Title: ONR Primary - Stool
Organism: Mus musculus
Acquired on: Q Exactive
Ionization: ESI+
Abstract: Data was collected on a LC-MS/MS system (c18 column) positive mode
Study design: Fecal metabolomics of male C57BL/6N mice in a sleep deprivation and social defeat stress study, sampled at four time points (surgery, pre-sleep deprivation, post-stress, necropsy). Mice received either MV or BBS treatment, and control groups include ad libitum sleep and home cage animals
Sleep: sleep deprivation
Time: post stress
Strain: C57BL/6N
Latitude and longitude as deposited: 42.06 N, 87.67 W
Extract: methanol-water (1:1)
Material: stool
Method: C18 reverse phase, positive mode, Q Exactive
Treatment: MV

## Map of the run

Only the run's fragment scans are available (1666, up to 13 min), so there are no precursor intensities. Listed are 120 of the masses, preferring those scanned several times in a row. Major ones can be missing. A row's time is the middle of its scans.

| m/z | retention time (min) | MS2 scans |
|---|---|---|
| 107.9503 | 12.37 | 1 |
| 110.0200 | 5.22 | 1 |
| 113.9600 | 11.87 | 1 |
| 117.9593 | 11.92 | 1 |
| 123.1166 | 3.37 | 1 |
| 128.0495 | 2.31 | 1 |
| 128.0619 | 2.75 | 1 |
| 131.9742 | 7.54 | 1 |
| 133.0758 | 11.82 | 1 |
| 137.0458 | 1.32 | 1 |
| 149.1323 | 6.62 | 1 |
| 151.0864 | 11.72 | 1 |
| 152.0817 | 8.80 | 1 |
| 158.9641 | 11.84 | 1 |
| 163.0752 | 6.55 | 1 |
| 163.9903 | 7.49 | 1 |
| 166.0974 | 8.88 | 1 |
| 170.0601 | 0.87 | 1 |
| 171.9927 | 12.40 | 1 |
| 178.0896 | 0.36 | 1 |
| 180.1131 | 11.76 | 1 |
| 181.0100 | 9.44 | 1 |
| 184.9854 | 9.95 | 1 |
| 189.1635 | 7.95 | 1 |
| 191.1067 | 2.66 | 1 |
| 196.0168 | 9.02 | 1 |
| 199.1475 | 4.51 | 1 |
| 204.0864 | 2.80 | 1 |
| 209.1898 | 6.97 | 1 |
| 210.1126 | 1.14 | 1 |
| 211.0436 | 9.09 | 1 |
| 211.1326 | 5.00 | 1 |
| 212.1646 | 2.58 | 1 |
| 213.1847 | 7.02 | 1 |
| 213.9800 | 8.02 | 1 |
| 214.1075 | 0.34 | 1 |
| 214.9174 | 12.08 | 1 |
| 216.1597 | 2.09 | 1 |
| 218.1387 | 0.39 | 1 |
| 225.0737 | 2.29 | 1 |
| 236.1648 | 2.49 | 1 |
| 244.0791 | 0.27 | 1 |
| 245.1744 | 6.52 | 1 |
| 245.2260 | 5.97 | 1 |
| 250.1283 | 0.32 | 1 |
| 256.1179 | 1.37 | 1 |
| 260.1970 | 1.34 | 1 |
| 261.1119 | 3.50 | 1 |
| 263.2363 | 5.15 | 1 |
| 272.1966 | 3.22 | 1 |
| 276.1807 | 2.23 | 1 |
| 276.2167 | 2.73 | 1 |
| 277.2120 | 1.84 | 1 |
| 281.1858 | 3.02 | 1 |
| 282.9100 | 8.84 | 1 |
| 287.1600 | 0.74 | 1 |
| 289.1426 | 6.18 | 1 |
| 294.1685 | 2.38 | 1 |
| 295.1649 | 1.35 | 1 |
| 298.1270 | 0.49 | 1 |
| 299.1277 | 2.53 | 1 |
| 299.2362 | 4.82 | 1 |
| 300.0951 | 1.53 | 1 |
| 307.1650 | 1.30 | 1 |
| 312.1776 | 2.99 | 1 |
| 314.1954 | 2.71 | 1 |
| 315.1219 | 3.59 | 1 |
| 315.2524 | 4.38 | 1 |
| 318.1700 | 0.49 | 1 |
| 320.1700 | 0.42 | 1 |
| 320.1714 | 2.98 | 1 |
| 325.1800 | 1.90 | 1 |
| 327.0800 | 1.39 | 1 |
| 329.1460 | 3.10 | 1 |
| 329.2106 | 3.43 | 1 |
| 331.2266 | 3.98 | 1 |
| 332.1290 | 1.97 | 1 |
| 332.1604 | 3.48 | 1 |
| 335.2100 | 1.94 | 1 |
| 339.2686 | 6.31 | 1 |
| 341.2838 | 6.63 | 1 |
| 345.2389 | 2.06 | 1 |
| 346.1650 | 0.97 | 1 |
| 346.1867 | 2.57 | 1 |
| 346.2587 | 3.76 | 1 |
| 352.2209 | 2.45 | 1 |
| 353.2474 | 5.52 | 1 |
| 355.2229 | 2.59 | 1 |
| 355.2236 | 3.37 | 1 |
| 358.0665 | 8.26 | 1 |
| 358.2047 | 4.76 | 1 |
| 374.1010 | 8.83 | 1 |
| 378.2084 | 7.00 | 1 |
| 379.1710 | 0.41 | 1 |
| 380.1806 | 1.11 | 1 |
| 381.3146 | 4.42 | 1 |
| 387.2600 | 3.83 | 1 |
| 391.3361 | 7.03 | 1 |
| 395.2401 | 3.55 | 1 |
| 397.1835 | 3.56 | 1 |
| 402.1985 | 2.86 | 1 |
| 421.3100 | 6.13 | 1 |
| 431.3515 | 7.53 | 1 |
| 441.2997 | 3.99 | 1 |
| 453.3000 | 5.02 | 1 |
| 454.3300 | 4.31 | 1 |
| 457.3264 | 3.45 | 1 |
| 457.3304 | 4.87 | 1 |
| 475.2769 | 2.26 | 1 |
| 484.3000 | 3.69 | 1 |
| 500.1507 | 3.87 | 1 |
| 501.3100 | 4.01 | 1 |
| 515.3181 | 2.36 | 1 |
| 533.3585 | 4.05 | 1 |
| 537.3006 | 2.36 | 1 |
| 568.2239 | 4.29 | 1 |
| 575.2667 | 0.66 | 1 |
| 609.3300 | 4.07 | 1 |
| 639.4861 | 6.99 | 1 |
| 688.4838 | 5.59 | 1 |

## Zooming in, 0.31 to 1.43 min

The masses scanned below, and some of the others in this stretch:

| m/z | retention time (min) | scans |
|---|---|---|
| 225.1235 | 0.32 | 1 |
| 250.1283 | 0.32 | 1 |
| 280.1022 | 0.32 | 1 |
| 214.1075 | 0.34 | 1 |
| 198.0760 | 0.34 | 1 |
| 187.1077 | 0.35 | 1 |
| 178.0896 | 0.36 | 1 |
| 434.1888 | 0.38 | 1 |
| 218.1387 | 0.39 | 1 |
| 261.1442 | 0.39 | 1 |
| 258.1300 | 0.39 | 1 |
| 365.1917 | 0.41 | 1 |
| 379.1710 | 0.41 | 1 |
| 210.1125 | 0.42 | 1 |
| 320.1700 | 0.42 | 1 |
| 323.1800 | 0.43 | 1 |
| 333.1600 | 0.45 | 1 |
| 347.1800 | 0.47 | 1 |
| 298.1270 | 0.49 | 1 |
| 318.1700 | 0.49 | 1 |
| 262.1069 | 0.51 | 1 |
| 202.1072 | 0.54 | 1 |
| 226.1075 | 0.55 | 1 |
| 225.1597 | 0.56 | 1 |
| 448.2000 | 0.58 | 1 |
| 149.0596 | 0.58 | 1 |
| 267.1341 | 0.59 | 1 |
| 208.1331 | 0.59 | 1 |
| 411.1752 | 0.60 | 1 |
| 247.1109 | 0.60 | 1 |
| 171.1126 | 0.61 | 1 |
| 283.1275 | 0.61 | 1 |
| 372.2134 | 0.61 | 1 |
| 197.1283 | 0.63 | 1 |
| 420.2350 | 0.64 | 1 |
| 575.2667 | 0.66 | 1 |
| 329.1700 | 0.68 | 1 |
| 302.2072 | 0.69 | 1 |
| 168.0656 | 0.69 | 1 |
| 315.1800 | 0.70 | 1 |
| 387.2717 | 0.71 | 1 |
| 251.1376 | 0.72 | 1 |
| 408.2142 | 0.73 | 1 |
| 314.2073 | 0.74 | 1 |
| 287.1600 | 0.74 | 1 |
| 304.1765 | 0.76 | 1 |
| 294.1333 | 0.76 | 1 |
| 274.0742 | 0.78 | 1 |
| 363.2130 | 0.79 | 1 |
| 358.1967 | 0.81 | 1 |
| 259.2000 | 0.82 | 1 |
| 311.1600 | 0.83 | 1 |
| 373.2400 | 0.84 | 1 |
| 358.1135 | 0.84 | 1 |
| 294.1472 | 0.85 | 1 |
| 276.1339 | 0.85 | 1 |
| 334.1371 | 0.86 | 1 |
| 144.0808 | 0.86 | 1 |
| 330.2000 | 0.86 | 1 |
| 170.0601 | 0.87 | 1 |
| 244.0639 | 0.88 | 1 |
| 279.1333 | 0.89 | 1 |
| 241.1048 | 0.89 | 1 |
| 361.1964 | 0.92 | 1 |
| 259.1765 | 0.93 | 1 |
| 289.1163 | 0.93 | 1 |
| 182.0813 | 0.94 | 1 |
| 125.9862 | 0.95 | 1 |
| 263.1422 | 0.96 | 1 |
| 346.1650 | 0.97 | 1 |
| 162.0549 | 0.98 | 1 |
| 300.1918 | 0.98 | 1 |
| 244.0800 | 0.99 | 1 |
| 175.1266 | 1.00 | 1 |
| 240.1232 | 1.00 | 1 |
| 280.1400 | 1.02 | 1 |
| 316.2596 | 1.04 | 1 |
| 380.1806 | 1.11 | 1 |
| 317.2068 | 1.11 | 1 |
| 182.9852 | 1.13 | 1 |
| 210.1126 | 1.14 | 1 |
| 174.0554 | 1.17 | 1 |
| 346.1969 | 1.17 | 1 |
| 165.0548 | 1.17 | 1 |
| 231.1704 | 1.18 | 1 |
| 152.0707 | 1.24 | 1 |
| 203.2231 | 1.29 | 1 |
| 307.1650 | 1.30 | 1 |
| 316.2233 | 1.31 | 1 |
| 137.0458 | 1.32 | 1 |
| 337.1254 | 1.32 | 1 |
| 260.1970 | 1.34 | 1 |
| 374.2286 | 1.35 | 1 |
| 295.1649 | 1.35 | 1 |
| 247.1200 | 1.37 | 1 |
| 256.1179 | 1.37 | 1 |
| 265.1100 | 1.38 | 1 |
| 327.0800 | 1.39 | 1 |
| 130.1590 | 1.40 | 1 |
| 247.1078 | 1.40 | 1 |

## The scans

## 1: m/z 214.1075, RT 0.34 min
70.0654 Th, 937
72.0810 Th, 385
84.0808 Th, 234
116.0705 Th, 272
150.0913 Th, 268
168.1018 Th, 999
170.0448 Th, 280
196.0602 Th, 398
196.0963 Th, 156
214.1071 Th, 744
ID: Ion C10H16NO4+, likely [M+H]+ of C10H15NO4; structure open.
Structure candidates for C10H15NO4 [M+H]+, most likely first: CC(=O)C=CC(=O)NC(C(=O)O)C(C)C (in silico) 0.14; CC1(C)OC(=O)CC2C(C(=O)O)NCC21 0.07; none of these 0.79
Peak assignments: 214.1071 = C10H16NO4+ precursor; 196.0963 = C10H14NO3+ loss of H2O; 170.0448 = C7H8NO4+ loss of C3H8; 168.1018 = C9H14NO2+ loss of CH2O2; 150.0913 = C9H12NO+ loss of CH2O2 + H2O; 116.0705 = C5H10NO2+ loss of C5H6O2; 84.0808 = C5H10N+; 72.0810 = C4H10N+; 70.0654 = C4H8N+

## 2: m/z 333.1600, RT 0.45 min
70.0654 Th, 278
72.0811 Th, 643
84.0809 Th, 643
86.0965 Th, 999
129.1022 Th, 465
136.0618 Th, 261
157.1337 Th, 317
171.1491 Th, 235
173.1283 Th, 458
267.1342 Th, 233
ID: Ranked ion formulas (unconfirmed): C21H21N2O2+, score 0.16. Fragments with one fitting formula: 173.1283 C8H17N2O2+, 171.1491 C9H19N2O+, 157.1337 C8H17N2O+, 136.0618 C5H6N5+, 129.1022 C6H13N2O+, 86.0965 C5H12N+, 84.0809 C5H10N+, 72.0811 C4H10N+, 70.0654 C4H8N+.

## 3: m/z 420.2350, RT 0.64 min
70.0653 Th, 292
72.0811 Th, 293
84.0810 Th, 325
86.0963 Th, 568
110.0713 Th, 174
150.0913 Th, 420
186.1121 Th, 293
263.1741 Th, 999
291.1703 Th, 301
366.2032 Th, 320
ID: Losses from the precursor: 3 H2O to 366.2032. Fragments with one fitting formula: 150.0913 C9H12NO+, 110.0713 C5H8N3+, 86.0963 C5H12N+, 84.0810 C5H10N+, 72.0811 C4H10N+, 70.0653 C4H8N+.

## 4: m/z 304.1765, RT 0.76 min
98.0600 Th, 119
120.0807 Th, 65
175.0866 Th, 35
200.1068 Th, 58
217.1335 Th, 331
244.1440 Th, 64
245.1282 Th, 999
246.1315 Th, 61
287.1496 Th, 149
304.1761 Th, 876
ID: Ion formula C15H22N5O2+; adduct and structure open.
Peak assignments: 304.1761 = C15H22N5O2+ precursor; 287.1496 = C15H19N4O2+ loss of NH3; 245.1282 = C14H17N2O2+ loss of CH5N3; 244.1440 = C14H18N3O+ loss of CH4N2O; 217.1335 = C13H17N2O+ loss of C2H5N3O; 200.1068 = C13H14NO+; 120.0807 = C8H10N+; 98.0600 = C5H8NO+

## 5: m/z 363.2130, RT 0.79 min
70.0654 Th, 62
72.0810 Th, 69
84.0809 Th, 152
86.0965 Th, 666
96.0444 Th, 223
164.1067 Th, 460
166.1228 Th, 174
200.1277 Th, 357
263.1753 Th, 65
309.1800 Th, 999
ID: Ion C16H31N2O7+, likely [M+H]+ of C16H30N2O7; structure open.
Peak assignments: 309.1800 = C16H25N2O4+ loss of 3 H2O; 263.1753 = C15H23N2O2+; 200.1277 = C10H18NO3+; 166.1228 = C10H16NO+; 164.1067 = C10H14NO+; 96.0444 = C5H6NO+; 86.0965 = C5H12N+; 84.0809 = C5H10N+; 72.0810 = C4H10N+; 70.0654 = C4H8N+

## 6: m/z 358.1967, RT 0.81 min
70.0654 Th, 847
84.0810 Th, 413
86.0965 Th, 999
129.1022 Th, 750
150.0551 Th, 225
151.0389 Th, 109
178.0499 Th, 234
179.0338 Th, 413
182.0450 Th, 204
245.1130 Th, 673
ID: Ion C16H28N3O6+, likely [M+H]+ of C16H27N3O6; structure open.
Peak assignments: 245.1130 = C10H17N2O5+; 182.0450 = C8H8NO4+; 179.0338 = C9H7O4+; 178.0499 = C9H8NO3+; 151.0389 = C8H7O3+; 150.0551 = C8H8NO2+; 129.1022 = C6H13N2O+; 86.0965 = C5H12N+; 84.0810 = C5H10N+; 70.0654 = C4H8N+

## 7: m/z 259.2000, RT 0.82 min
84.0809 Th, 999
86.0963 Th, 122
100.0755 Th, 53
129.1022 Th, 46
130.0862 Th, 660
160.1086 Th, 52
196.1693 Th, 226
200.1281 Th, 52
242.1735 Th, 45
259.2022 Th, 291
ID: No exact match. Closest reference: Lys-C8:0, CCCCCCCC(=O)NC(CCCCN)C(=O)O ([M+H]+ 273.2173), shifted by -14.0157 (-CH2). Formula C13H26N2O3, [M+H]+. Probably one CH2 fewer (demethylated form or lower homolog); the site is not known. Treat the relationship as a lead only.
Peak assignments: 259.2022 = C13H27N2O3+ precursor; 196.1693 = C12H22NO+ loss of CH5NO2; 130.0862 = C6H12NO2+; 129.1022 = C6H13N2O+; 86.0963 = C5H12N+; 84.0809 = C5H10N+

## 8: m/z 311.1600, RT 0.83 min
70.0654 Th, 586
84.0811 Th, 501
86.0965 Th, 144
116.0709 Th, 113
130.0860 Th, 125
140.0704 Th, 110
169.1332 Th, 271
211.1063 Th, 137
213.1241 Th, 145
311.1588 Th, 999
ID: Tentative composition C15H23N2O5+.
Peak assignments: 311.1588 = C15H23N2O5+ precursor; 213.1241 = C10H17N2O3+ loss of C5H6O2; 169.1332 = C9H17N2O+; 140.0704 = C7H10NO2+; 130.0860 = C6H12NO2+; 116.0709 = C5H10NO2+; 86.0965 = C5H12N+; 84.0811 = C5H10N+; 70.0654 = C4H8N+

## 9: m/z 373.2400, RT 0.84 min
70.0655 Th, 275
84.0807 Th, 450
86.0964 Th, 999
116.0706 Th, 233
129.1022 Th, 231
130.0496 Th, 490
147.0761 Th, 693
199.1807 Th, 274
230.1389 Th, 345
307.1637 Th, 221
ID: Fragments with one fitting formula: 147.0761 C5H11N2O3+, 130.0496 C5H8NO3+, 129.1022 C6H13N2O+, 116.0706 C5H10NO2+, 86.0964 C5H12N+, 84.0807 C5H10N+, 70.0655 C4H8N+.

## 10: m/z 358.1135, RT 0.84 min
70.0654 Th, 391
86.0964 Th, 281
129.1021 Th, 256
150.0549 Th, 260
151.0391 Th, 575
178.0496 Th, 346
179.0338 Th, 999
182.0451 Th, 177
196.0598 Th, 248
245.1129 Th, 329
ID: Ion formula C15H20NO9+; adduct and structure open. Likely class: Carboxylic acids and derivatives.
Peak assignments: 196.0598 = C9H10NO4+; 182.0451 = C8H8NO4+; 179.0338 = C9H7O4+; 178.0496 = C9H8NO3+; 151.0391 = C8H7O3+; 150.0549 = C8H8NO2+; 86.0964 = C5H12N+; 70.0654 = C4H8N+

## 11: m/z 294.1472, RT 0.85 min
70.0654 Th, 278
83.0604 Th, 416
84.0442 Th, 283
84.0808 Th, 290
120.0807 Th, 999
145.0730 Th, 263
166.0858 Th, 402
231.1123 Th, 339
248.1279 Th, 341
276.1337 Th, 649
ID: Fragments with one fitting formula: 120.0807 C8H10N+, 84.0808 C5H10N+, 84.0442 C4H6NO+, 83.0604 C4H7N2+, 70.0654 C4H8N+.

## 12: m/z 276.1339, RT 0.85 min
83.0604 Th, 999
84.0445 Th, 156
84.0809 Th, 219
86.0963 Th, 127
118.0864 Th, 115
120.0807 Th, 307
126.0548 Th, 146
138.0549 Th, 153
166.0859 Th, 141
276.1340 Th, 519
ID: Ion formula C14H18N3O3+; adduct and structure open.
Peak assignments: 276.1340 = C14H18N3O3+ precursor; 166.0859 = C9H12NO2+; 138.0549 = C7H8NO2+; 126.0548 = C6H8NO2+; 120.0807 = C8H10N+; 118.0864 = C5H12NO2+; 86.0963 = C5H12N+; 84.0809 = C5H10N+; 84.0445 = C4H6NO+; 83.0604 = C4H7N2+

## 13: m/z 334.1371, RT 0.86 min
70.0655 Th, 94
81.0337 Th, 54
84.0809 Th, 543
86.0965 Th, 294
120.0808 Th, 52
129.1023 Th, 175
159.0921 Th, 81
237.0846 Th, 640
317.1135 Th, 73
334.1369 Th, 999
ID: Ion C14H21N3NaO5+, likely [M+Na]+ of C14H21N3O5; structure open.
Structure candidates for C14H21N3O5 [M+Na]+, most likely first: CC(=O)NCC(=O)N1CCCC1C(=O)N1CCCC1C(=O)O (in silico) 0.16; CC(=O)N1CCCC1C(=O)NCC(=O)N1CCCC1C(=O)O 0.05; CC(NC=O)C(=O)N1CCCC1C(=O)N1CCCC1C(=O)O (in silico) 0.04; none of these 0.75
Peak assignments: 334.1369 = C14H21N3NaO5+ precursor; 237.0846 = C9H14N2NaO4+ loss of C5H7NO; 159.0921 = C10H11N2+; 129.1023 = C6H13N2O+; 120.0808 = C8H10N+; 86.0965 = C5H12N+; 84.0809 = C5H10N+; 81.0337 = C5H5O+; 70.0655 = C4H8N+

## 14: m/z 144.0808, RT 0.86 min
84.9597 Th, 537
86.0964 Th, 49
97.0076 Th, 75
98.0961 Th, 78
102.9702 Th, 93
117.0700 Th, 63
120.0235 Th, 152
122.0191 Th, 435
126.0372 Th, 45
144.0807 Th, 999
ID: Tentative composition C10H10N+. The call may need more than this one scan.

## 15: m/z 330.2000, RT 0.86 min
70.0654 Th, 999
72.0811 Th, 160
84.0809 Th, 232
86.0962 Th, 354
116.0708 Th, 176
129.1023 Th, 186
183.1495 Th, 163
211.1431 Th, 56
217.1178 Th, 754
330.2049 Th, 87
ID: Tentatively Ile-Pro-Thr, CCC(C)C(N)C(=O)N1CCCC1C(=O)NC(C(=O)O)C(C)O or a related isomer (C15H27N3O5, [M+H]+).
Peak assignments: 330.2049 = C15H28N3O5+ precursor; 217.1178 = C9H17N2O4+; 211.1431 = C11H19N2O2+; 183.1495 = C10H19N2O+; 129.1023 = C6H13N2O+; 116.0708 = C5H10NO2+; 86.0962 = C5H12N+; 84.0809 = C5H10N+; 72.0811 = C4H10N+; 70.0654 = C4H8N+

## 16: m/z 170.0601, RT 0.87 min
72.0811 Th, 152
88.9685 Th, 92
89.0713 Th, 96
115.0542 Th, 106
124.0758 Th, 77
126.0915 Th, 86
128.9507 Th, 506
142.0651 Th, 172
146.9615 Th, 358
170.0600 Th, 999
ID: Tentative composition C11H8NO+. Possibly formed in the source.

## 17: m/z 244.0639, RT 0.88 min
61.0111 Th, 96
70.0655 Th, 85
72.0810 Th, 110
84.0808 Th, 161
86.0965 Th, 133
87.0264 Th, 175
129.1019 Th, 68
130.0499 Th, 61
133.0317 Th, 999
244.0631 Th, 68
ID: Ion C10H14NO4S+, likely [M+H]+ of C10H13NO4S; structure open. This scan alone may not settle the call.
Peak assignments: 244.0631 = C10H14NO4S+ precursor; 133.0317 = C5H9O2S+; 130.0499 = C5H8NO3+; 87.0264 = C4H7S+; 84.0808 = C5H10N+; 72.0810 = C4H10N+; 70.0655 = C4H8N+; 61.0111 = C2H5S+

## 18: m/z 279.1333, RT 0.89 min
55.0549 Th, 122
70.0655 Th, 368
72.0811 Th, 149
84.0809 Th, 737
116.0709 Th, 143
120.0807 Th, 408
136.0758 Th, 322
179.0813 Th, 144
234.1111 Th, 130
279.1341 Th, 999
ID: Ion C14H19N2O4+, likely [M+H]+ of C14H18N2O4; structure open. This scan alone may not settle the call.
Peak assignments: 279.1341 = C14H19N2O4+ precursor; 179.0813 = C9H11N2O2+; 136.0758 = C8H10NO+; 120.0807 = C8H10N+; 116.0709 = C5H10NO2+; 84.0809 = C5H10N+; 72.0811 = C4H10N+; 70.0655 = C4H8N+; 55.0549 = C4H7+

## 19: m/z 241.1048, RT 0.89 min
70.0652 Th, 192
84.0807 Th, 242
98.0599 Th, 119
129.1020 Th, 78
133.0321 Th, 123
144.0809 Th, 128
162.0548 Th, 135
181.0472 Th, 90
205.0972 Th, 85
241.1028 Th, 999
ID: Fragments with one fitting formula: 144.0809 C10H10N+, 98.0599 C5H8NO+, 84.0807 C5H10N+, 70.0652 C4H8N+.

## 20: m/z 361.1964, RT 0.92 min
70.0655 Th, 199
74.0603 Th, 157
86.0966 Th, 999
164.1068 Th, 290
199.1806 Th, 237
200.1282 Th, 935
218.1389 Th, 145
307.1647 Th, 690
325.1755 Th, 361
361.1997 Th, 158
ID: Ion C16H29N2O7+, likely [M+H]+ of C16H28N2O7; structure open.
Peak assignments: 361.1997 = C16H29N2O7+ precursor; 325.1755 = C16H25N2O5+ loss of 2 H2O; 307.1647 = C16H23N2O4+ loss of 3 H2O; 218.1389 = C10H20NO4+; 200.1282 = C10H18NO3+; 199.1806 = C11H23N2O+; 164.1068 = C10H14NO+; 86.0966 = C5H12N+; 74.0603 = C3H8NO+; 70.0655 = C4H8N+

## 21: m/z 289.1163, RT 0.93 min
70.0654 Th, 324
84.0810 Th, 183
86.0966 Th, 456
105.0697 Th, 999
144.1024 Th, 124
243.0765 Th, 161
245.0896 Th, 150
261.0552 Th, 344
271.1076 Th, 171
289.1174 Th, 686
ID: Tentatively H-Thr-Phe-OH, CC(O)C(N)C(=O)NC(Cc1ccccc1)C(=O)O or a related isomer (C13H18N2O4, [M+Na]+). Another ion of the same compound would help confirm this.
Peak assignments: 289.1174 = C13H18N2NaO4+ precursor; 245.0896 = C11H14N2NaO3+ loss of C2H4O; 144.1024 = C7H14NO2+; 105.0697 = C8H9+; 86.0966 = C5H12N+; 84.0810 = C5H10N+; 70.0654 = C4H8N+

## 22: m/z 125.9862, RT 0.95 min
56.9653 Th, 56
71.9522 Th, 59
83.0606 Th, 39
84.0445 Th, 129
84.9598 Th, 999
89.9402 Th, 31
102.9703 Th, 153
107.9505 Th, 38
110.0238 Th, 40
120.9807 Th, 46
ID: Likely calcium adduct ion: CaC3H4NO2+.

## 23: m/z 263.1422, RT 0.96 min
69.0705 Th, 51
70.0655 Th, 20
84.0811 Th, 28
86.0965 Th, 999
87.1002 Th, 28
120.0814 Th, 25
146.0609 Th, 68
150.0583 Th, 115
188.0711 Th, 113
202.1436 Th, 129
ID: Likely Leu-met, CSCCC(NC(=O)C(N)CC(C)C)C(=O)O or a close isomer (C11H22N2O3S, [M+H]+). Likely class: Carboxylic acids and derivatives.
Structure candidates for C11H22N2O3S [M+H]+, most likely first: Leu-met, CSCCC(NC(=O)C(N)CC(C)C)C(=O)O 0.18; H-Ile-Met-OH, CCC(C)C(N)C(=O)NC(CCSC)C(=O)O 0.10; none of these 0.72
Peak assignments: 202.1436 = C10H20NO3+ loss of CH3NS; 150.0583 = C5H12NO2S+; 86.0965 = C5H12N+; 69.0705 = C5H9+

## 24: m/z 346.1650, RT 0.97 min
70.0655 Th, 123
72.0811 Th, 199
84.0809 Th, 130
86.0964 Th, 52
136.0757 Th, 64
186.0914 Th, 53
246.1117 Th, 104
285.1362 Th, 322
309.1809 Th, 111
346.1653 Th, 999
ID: Tentatively COc1cccc(OC)c1OCCNCC1COc2ccccc2O1 (C19H23NO5, [M+H]+). This scan alone may not settle the call.
Structure candidates for C19H23NO5 [M+H]+, most likely first: COc1cccc(OC)c1OCCNCC1COc2ccccc2O1 0.51; none of these 0.49
Peak assignments: 346.1653 = C19H24NO5+ precursor; 285.1362 = C17H19NO3+•; 246.1117 = C14H16NO3+; 186.0914 = C12H12NO+; 136.0757 = C8H10NO+; 86.0964 = C5H12N+; 84.0809 = C5H10N+; 72.0811 = C4H10N+; 70.0655 = C4H8N+

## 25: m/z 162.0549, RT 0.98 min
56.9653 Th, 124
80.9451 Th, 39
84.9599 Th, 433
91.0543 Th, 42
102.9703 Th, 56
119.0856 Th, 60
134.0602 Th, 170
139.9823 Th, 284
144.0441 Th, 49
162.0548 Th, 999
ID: Ion formula C9H8NO2+; adduct and structure open. This scan alone may not settle the call.

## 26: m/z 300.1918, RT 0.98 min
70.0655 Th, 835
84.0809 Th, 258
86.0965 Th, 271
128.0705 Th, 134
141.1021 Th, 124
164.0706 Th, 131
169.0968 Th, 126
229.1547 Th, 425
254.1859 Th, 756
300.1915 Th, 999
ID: Ion C14H26N3O4+, likely [M+H]+ of C14H25N3O4; structure open.
Peak assignments: 300.1915 = C14H26N3O4+ precursor; 254.1859 = C13H24N3O2+ loss of CH2O2; 229.1547 = C11H21N2O3+ loss of C3H5NO; 169.0968 = C8H13N2O2+; 164.0706 = C9H10NO2+; 141.1021 = C7H13N2O+; 128.0705 = C6H10NO2+; 86.0965 = C5H12N+; 84.0809 = C5H10N+; 70.0655 = C4H8N+

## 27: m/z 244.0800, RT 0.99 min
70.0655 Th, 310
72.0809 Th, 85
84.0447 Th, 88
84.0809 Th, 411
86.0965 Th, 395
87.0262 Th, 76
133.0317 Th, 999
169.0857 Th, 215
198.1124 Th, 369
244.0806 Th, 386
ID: Tentative composition C8H15NNaO6+. The call may need more than this one scan.

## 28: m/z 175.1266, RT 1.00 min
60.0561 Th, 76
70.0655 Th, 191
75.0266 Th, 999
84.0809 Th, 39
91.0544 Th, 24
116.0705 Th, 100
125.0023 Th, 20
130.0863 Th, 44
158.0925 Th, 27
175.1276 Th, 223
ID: Ion C8H19N2S+, likely [M+H]+ of C8H18N2S; structure open.
Peak assignments: 175.1276 = C8H19N2S+ precursor; 75.0266 = C3H7S+; 70.0655 = C4H8N+

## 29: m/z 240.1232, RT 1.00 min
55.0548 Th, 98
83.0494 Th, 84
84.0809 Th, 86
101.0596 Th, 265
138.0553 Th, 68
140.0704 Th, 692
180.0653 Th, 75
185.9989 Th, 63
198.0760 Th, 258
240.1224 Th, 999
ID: Tentative composition C12H18NO4+. This scan alone may not settle the call.
Peak assignments: 240.1224 = C12H18NO4+ precursor; 198.0760 = C9H12NO4+ loss of C3H6; 180.0653 = C9H10NO3+ loss of C3H8O; 140.0704 = C7H10NO2+; 138.0553 = C7H8NO2+; 101.0596 = C5H9O2+; 84.0809 = C5H10N+; 83.0494 = C5H7O+; 55.0548 = C4H7+

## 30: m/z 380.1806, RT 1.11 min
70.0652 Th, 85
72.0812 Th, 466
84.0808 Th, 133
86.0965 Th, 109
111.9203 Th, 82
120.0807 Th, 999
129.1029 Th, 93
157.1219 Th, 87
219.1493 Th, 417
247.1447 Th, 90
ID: Tentatively Val-Phe-Asp, CC(C)C(N)C(=O)NC(Cc1ccccc1)C(=O)NC(CC(=O)O)C(=O)O or a related isomer (C18H25N3O6, [M+H]+).
Peak assignments: 247.1447 = C14H19N2O2+; 219.1493 = C13H19N2O+; 157.1219 = C9H17O2+; 129.1029 = C6H13N2O+; 120.0807 = C8H10N+; 86.0965 = C5H12N+; 84.0808 = C5H10N+; 72.0812 = C4H10N+; 70.0652 = C4H8N+

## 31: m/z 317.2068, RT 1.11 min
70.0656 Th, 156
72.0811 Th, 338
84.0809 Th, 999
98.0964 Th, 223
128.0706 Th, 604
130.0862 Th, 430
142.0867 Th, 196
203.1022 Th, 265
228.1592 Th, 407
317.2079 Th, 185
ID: Ion C15H29N2O5+, likely [M+H]+ of C15H28N2O5; structure open. Likely class: Carboxylic acids and derivatives.
Peak assignments: 317.2079 = C15H29N2O5+ precursor; 228.1592 = C12H22NO3+ loss of C3H7NO2; 203.1022 = C8H15N2O4+; 142.0867 = C7H12NO2+; 130.0862 = C6H12NO2+; 128.0706 = C6H10NO2+; 98.0964 = C6H12N+; 84.0809 = C5H10N+; 72.0811 = C4H10N+; 70.0656 = C4H8N+

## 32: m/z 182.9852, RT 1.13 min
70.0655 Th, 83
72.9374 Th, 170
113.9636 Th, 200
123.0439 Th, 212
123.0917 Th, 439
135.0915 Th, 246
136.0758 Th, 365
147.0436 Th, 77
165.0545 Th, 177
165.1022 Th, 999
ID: Likely inorganic or metal-containing ion. This scan alone may not settle the call.

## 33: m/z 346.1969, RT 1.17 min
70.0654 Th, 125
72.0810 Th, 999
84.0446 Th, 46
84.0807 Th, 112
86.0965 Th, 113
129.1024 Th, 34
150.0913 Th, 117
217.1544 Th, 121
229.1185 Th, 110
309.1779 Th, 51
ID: Ion C15H28N3O6+, likely [M+H]+ of C15H27N3O6; structure open.
Peak assignments: 229.1185 = C10H17N2O4+; 217.1544 = C10H21N2O3+; 150.0913 = C9H12NO+; 86.0965 = C5H12N+; 84.0807 = C5H10N+; 84.0446 = C4H6NO+; 72.0810 = C4H10N+; 70.0654 = C4H8N+

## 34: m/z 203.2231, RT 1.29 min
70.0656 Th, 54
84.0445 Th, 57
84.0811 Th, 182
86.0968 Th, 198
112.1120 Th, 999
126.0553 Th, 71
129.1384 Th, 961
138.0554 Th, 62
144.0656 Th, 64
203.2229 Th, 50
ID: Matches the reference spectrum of Spermine. Formula C10H26N4, ion [M+H]+, structure NCCCNCCCCNCCCN.
Peak assignments: 203.2229 = C10H27N4+ precursor; 129.1384 = C7H17N2+ from *CCCCNCCCN; 84.0811 = C5H10N+; 70.0656 = C4H8N+

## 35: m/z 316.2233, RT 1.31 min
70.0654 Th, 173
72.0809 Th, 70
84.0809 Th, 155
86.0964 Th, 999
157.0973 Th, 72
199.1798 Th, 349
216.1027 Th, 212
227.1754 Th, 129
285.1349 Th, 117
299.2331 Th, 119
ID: Ion C15H30N3O4+, likely [M+H]+ of C15H29N3O4; structure open.
Peak assignments: 227.1754 = C12H23N2O2+ loss of C3H7NO2; 199.1798 = C11H23N2O+; 157.0973 = C7H13N2O2+; 86.0964 = C5H12N+; 84.0809 = C5H10N+; 72.0809 = C4H10N+; 70.0654 = C4H8N+

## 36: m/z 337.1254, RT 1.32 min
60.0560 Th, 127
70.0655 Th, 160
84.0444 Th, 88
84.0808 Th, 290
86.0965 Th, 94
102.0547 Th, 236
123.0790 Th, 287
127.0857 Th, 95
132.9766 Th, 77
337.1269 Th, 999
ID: Fragments with one fitting formula: 102.0547 C4H8NO2+, 86.0965 C5H12N+, 84.0808 C5H10N+, 84.0444 C4H6NO+, 70.0655 C4H8N+.

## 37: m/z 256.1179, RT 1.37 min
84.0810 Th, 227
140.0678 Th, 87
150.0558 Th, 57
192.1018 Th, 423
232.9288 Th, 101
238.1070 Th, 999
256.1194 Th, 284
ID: Tentative composition C12H18NO5+.
Peak assignments: 256.1194 = C12H18NO5+ precursor; 238.1070 = C12H16NO4+ loss of H2O; 192.1018 = C11H14NO2+ loss of CH2O2 + H2O; 150.0558 = C8H8NO2+; 84.0810 = C5H10N+

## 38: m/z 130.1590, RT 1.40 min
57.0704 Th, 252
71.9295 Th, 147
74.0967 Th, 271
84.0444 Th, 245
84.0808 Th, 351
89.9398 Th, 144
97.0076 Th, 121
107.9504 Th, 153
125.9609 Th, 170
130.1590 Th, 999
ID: Tentative composition C8H20N+.

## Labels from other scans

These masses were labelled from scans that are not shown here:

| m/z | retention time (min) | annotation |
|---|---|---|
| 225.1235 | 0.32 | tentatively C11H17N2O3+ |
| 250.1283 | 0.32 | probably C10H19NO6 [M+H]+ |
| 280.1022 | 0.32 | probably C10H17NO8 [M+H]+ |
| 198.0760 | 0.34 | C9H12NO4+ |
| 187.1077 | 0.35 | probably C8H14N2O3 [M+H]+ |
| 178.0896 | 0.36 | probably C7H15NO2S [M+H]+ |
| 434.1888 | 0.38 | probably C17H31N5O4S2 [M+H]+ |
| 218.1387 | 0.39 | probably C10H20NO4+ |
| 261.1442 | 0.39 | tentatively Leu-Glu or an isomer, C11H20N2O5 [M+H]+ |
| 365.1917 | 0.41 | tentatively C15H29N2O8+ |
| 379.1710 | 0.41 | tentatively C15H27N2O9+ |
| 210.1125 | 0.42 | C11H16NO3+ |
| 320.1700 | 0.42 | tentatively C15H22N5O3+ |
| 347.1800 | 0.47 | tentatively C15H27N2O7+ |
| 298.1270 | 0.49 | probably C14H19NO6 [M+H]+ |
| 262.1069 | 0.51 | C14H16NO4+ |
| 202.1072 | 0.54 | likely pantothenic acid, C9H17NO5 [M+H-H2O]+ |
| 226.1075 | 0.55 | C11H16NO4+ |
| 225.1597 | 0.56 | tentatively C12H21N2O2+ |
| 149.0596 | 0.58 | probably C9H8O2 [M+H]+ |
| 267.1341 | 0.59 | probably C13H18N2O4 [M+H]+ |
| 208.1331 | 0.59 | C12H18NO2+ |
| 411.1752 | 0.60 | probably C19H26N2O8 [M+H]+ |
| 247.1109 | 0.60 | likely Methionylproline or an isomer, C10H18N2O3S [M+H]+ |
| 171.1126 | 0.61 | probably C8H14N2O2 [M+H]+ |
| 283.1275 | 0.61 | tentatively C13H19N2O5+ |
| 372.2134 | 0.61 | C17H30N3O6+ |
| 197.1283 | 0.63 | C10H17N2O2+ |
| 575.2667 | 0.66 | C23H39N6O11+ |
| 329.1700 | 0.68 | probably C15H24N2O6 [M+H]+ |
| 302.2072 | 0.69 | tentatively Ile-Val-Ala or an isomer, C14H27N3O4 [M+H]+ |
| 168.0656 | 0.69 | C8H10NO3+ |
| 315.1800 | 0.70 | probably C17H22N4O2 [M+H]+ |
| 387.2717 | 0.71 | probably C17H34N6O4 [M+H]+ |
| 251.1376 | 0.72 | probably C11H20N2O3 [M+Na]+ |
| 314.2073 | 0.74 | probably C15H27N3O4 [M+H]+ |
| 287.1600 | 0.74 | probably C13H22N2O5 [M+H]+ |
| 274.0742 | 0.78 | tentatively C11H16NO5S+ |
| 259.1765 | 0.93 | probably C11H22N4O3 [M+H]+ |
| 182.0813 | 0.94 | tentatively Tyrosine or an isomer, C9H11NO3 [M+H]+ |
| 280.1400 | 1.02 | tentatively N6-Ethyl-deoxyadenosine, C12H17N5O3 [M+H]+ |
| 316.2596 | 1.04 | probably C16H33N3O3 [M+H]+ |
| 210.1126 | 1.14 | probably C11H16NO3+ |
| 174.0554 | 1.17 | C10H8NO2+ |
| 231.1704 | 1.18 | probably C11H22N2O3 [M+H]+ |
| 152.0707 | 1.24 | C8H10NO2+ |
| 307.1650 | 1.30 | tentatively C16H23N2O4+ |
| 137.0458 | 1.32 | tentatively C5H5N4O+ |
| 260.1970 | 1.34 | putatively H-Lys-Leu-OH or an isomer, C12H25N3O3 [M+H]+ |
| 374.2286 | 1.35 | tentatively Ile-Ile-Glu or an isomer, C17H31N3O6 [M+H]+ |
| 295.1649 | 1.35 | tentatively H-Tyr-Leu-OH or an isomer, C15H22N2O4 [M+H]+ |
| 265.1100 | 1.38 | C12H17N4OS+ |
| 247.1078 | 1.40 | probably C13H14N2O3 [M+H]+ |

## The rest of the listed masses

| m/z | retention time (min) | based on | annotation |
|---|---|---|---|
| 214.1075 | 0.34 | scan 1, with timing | probably [M+H-2H2O]+ of the molecule that gives 250.1283 (C10H19NO6) |
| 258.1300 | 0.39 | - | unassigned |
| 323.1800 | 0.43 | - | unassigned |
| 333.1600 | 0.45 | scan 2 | unassigned |
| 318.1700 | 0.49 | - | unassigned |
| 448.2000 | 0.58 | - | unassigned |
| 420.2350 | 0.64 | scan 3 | unassigned |
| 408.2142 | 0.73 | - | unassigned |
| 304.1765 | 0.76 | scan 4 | C15H22N5O2+ |
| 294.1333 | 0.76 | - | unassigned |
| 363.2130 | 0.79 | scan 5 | probably C16H30N2O7 [M+H]+ |
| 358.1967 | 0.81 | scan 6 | probably C16H27N3O6 [M+H]+ |
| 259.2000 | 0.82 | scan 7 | probably C13H26N2O3 [M+H]+ |
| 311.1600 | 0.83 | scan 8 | tentatively C15H23N2O5+ |
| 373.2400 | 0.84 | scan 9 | unassigned |
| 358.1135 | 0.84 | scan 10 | C15H20NO9+ |
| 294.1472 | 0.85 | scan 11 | unassigned |
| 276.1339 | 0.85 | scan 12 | C14H18N3O3+ |
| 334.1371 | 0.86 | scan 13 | probably C14H21N3O5 [M+Na]+ |
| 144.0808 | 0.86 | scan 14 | tentatively C10H10N+ |
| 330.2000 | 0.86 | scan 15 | tentatively Ile-Pro-Thr or an isomer, C15H27N3O5 [M+H]+ |
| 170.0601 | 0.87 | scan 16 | tentatively C11H8NO+ |
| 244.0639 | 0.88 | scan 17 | probably C10H13NO4S [M+H]+ |
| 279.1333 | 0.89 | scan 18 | probably C14H18N2O4 [M+H]+ |
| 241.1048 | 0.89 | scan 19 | unassigned |
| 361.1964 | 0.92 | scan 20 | probably C16H28N2O7 [M+H]+ |
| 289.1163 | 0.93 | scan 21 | tentatively H-Thr-Phe-OH or an isomer, C13H18N2O4 [M+Na]+ |
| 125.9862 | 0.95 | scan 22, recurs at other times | probably a calcium adduct ion (perhaps background, or a peak's tail) |
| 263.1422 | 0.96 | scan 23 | likely Leu-met or an isomer, C11H22N2O3S [M+H]+ |
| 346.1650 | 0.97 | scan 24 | tentatively COc1cccc(OC)c1OCCNCC1COc2ccccc2O1, C19H23NO5 [M+H]+ |
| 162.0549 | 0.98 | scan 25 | probably C9H8NO2+ |
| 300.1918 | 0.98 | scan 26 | probably C14H25N3O4 [M+H]+ |
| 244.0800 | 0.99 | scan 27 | tentatively C8H15NNaO6+ |
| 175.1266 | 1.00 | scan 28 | probably C8H18N2S [M+H]+ |
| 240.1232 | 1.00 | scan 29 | tentatively C12H18NO4+ |
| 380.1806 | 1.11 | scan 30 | tentatively Val-Phe-Asp or an isomer, C18H25N3O6 [M+H]+ |
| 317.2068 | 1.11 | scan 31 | probably C15H28N2O5 [M+H]+ |
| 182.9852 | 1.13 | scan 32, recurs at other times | probably an inorganic or metal-containing ion (perhaps background, or a peak's tail) |
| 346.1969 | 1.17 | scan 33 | probably C15H27N3O6 [M+H]+ |
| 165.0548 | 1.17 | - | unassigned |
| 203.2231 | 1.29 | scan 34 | putatively Spermine, C10H26N4 [M+H]+ |
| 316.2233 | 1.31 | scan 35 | probably C15H29N3O4 [M+H]+ |
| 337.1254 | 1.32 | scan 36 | unassigned |
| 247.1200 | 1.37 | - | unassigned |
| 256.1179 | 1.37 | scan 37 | tentatively C12H18NO5+ |
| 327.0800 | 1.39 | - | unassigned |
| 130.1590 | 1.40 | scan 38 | tentatively C8H20N+ |

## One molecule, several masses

- At 0.32 min, 2 masses probably come from one molecule, C10H19NO6: 250.1283 [M+H]+ and 214.1075 [M+H-2H2O]+.